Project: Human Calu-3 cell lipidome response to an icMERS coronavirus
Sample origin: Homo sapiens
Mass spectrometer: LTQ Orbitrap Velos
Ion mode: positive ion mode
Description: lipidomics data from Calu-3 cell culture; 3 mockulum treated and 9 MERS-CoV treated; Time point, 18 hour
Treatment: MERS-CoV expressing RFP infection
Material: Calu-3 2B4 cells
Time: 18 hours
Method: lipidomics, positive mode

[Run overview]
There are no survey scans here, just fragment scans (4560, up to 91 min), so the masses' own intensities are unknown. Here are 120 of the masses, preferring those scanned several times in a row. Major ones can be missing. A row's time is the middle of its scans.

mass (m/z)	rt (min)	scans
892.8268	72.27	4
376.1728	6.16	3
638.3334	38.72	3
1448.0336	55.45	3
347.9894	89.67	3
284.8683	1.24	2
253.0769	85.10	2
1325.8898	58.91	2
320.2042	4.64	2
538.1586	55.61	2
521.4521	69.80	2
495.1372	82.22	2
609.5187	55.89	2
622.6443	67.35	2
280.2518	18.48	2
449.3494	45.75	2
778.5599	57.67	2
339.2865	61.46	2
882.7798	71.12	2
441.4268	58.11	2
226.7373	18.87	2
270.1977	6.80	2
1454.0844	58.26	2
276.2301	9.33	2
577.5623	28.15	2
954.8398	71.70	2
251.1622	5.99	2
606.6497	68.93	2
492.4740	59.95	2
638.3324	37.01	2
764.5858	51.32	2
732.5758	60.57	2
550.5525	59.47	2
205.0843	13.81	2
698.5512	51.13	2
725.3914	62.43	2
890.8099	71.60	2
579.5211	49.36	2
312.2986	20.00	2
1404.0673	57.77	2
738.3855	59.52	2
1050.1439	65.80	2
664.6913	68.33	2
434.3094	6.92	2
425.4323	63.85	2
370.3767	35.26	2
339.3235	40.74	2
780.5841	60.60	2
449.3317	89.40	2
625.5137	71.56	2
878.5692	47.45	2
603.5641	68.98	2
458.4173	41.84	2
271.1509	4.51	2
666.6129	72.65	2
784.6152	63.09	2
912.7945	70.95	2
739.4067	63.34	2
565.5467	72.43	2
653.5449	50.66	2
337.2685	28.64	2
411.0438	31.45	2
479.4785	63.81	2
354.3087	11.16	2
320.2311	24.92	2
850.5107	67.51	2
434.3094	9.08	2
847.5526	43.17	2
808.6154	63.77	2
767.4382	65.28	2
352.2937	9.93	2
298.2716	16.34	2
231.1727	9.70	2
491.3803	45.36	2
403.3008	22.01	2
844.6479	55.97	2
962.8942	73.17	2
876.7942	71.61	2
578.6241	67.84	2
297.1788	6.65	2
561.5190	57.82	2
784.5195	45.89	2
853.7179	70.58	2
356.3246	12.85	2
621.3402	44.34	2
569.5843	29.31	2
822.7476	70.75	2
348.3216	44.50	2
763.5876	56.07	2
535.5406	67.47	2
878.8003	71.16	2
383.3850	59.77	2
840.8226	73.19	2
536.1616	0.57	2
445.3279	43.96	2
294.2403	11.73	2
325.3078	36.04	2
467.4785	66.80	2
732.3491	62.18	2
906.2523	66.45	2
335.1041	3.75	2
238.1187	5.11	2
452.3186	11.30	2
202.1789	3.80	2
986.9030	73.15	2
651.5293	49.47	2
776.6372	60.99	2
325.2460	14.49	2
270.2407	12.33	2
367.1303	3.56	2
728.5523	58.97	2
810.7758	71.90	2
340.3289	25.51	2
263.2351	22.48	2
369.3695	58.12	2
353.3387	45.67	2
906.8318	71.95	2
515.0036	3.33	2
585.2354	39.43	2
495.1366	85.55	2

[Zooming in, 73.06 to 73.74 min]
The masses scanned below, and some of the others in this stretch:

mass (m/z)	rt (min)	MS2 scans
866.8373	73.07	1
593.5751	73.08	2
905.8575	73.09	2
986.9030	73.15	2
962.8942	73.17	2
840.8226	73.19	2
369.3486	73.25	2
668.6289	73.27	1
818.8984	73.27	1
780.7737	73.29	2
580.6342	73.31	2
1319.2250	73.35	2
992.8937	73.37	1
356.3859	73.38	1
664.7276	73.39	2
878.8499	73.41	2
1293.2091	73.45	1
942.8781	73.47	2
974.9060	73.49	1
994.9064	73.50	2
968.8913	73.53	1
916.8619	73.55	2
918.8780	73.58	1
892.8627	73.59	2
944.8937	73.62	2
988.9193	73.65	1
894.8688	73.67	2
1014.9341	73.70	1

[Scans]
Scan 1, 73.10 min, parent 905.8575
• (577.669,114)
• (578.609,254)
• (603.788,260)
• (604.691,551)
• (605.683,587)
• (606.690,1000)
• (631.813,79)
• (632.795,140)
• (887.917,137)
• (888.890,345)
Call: Best ion formula, uncertain: C57H113N2O5+. This scan alone may not settle the call.
Fragment ions: 606.690 = C42H88N+

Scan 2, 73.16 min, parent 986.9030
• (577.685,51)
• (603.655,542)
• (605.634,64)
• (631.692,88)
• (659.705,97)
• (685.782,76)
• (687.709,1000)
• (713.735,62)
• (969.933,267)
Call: Ion formula C63H120NO6+; adduct and structure open. This scan alone may not settle the call.

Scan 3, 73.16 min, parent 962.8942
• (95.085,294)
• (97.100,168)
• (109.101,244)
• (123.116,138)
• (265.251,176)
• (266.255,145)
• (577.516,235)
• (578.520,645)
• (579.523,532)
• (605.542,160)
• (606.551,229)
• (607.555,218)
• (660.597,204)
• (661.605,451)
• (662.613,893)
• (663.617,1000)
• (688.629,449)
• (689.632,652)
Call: Best ion formula, uncertain: C61H118NO6+. What was isolated is the M+2 isotope of that ion.

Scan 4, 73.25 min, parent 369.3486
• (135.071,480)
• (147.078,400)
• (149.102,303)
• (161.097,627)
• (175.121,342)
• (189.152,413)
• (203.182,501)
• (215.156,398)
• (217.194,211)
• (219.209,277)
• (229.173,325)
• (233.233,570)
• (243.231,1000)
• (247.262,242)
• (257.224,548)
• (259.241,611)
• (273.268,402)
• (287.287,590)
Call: Best ion formula, uncertain: C27H45+. This scan alone may not settle the call. Much of the strong signal is not assigned to this ion.

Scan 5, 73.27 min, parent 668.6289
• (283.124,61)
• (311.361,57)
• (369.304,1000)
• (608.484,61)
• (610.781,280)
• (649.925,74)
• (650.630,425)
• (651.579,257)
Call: Ion formula C45H82NO2+; adduct and structure open. This scan alone may not settle the call.

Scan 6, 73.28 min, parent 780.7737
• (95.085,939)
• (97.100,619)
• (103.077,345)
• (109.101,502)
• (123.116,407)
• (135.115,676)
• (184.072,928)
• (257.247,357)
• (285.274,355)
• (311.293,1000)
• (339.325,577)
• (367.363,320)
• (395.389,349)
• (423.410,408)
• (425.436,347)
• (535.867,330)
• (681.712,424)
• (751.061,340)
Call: Small ions: 123.116 C9H15+, 109.101 C8H13+, 95.085 C7H11+.

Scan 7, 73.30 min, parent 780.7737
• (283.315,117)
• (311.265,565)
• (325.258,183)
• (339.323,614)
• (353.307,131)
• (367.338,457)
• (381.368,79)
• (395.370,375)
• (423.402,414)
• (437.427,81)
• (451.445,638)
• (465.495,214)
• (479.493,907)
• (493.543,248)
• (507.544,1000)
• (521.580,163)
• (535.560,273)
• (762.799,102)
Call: Best ion formula, uncertain: C50H102NO4+. This scan alone may not settle the call.

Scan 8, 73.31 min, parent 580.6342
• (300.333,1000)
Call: Best ion formula, uncertain: C39H82NO+. This scan alone may not settle the call. Much of the strong signal is not assigned to this ion.

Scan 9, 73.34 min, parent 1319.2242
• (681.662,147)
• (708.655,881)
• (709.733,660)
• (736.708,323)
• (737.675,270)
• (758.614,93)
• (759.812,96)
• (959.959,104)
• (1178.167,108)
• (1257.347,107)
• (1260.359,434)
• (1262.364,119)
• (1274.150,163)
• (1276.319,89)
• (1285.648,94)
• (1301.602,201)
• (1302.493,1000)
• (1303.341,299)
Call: Best ion formula, uncertain: C90H160NO4+. This ion alone may not settle the call. Much of the strong signal is not assigned to this ion.

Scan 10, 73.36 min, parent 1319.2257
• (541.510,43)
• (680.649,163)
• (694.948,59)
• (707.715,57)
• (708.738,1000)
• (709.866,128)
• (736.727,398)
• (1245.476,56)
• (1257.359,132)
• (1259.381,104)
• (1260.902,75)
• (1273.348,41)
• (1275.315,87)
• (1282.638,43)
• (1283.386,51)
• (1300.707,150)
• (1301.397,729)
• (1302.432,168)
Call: Best ion formula, uncertain: C90H160NO4+. This ion alone may not settle the call. Much of the strong signal is not assigned to this ion.

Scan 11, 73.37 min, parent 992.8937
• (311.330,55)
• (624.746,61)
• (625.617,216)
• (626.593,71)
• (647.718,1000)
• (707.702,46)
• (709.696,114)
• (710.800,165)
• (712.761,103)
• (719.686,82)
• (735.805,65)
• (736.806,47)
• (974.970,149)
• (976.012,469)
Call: Best ion formula, uncertain: C65H118NO5+. This scan alone may not settle the call.

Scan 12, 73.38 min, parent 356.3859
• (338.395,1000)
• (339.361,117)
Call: Best ion formula, uncertain: C23H50NO+. Much of the strong signal is not assigned to this ion.

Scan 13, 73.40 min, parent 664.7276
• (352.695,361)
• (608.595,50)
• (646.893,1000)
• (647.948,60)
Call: Reads as inorganic or metal-containing ion.

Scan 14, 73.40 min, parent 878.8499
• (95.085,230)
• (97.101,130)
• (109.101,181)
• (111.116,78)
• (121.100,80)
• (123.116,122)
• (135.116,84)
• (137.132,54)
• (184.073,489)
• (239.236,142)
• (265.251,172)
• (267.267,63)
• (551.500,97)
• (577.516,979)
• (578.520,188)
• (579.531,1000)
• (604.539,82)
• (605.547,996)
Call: Small ions: 137.132 C10H17+, 135.116 C10H15+, 123.116 C9H15+, 121.100 C9H13+, 111.116 C8H15+, 109.101 C8H13+, 97.101 C7H13+, 95.085 C7H11+.

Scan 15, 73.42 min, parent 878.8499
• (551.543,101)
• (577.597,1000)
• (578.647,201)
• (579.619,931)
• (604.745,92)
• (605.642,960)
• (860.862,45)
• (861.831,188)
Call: Best ion formula, uncertain: C56H112NO5+. This scan alone may not settle the call.

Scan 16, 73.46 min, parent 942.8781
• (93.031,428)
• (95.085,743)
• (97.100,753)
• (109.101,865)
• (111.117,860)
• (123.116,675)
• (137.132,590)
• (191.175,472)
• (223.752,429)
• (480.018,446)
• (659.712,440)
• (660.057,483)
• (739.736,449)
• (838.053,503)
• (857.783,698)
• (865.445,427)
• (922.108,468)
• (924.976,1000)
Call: Likely formula C61H115NO5 ([M+H]+, ion C61H116NO5+).

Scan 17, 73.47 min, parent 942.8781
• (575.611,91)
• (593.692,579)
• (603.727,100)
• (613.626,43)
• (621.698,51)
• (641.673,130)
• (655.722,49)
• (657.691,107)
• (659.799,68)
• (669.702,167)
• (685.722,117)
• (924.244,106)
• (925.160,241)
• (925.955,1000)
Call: Best ion formula, uncertain: C61H116NO5+. This scan alone may not settle the call.

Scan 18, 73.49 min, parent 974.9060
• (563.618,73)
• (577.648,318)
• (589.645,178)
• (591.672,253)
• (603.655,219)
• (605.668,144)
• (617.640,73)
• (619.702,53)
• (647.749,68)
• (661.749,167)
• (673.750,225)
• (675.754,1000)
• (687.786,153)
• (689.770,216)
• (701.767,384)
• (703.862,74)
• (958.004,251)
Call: Best ion formula, uncertain: C62H120NO6+. This scan alone may not settle the call.

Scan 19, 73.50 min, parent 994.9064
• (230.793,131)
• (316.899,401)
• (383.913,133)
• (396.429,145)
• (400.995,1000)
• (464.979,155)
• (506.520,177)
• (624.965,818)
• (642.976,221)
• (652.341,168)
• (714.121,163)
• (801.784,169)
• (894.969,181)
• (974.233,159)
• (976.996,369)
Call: Best ion formula, uncertain: C65H120NO5+. This ion alone may not settle the call.

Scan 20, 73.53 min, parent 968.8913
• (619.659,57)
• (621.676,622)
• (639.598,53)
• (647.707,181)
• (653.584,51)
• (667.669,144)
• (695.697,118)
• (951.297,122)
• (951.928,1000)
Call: Best ion formula, uncertain: C63H118NO5+. This scan alone may not settle the call.

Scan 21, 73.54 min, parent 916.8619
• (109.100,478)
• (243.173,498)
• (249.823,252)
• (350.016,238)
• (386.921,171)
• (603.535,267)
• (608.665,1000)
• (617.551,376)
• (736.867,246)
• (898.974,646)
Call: Best ion formula, uncertain: C59H114NO5+. This ion alone may not settle the call.

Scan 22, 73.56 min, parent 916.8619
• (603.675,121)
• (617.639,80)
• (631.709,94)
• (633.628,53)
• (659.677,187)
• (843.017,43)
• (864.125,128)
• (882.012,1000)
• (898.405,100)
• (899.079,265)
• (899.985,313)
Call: Best ion formula, uncertain: C59H114NO5+. Much of the strong signal is not assigned to this ion.

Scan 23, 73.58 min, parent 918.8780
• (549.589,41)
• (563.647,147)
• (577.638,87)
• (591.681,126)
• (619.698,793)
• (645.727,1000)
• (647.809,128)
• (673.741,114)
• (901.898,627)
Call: Best ion formula, uncertain: C59H116NO5+.
Fragment ions: 563.647 = C40H83+ | 645.727 = C46H93+

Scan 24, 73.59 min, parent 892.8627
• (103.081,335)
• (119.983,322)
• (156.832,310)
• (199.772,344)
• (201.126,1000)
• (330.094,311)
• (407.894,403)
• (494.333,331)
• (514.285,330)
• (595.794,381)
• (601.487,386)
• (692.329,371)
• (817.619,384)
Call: Best ion formula, uncertain: C57H114NO5+.

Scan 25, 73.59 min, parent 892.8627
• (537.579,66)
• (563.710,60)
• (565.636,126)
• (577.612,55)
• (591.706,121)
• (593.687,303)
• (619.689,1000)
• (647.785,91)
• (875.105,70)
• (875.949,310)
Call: Best ion formula, uncertain: C57H114NO5+. This scan alone may not settle the call.

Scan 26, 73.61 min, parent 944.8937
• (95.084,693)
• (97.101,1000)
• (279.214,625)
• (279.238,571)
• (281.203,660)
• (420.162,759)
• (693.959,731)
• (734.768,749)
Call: Best ion formula, uncertain: C61H118NO5+.

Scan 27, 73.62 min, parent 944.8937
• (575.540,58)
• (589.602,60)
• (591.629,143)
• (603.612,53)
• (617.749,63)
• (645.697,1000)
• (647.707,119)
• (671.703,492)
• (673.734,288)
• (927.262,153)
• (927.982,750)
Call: Best ion formula, uncertain: C61H118NO5+. This scan alone may not settle the call.

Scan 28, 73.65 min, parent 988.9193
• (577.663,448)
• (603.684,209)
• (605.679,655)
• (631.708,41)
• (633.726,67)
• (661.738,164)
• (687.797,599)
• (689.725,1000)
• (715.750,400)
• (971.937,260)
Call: Best ion formula, uncertain: C63H122NO6+.

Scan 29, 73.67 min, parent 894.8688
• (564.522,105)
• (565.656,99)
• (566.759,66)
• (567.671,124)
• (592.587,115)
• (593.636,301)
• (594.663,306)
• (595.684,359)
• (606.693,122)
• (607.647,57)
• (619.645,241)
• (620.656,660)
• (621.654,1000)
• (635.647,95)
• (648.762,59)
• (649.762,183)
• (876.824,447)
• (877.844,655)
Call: Best ion formula, uncertain: C57H114NO5+. What was isolated is the M+2 isotope of that ion.

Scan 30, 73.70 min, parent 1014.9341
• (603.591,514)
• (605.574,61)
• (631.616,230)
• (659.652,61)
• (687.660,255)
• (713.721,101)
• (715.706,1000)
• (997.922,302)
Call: Ion formula C65H124NO6+; adduct and structure open. This scan alone may not settle the call.

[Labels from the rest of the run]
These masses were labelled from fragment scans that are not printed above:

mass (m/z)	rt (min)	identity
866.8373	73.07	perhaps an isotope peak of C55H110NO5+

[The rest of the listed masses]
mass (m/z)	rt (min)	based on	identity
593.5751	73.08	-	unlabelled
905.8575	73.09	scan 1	tentatively C57H113N2O5+
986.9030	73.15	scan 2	probably C63H120NO6+
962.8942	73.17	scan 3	perhaps an isotope peak of C61H118NO6+
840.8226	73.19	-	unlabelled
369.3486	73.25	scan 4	tentatively C27H45+ (the spectrum may be mixed)
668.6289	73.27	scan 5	probably C45H82NO2+
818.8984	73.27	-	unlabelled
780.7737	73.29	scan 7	tentatively C50H102NO4+
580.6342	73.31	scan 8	tentatively C39H82NO+ (the spectrum may be mixed)
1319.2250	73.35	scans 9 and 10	tentatively C90H160NO4+ (the spectrum may be mixed)
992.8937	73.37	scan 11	tentatively C65H118NO5+
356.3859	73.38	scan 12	tentatively C23H50NO+ (the spectrum may be mixed)
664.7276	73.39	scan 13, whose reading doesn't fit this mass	unlabelled
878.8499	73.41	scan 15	tentatively C56H112NO5+
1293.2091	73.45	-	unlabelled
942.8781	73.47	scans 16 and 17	probably C61H115NO5 [M+H]+
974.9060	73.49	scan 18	tentatively C62H120NO6+
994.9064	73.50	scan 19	tentatively C65H120NO5+
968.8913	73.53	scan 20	tentatively C63H118NO5+
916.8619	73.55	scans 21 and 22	tentatively C59H114NO5+
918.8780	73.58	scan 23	tentatively C59H116NO5+
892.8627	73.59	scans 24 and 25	tentatively C57H114NO5+
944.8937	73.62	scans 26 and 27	tentatively C61H118NO5+
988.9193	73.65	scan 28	tentatively C63H122NO6+
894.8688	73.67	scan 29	perhaps an isotope peak of C57H114NO5+
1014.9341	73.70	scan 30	probably C65H124NO6+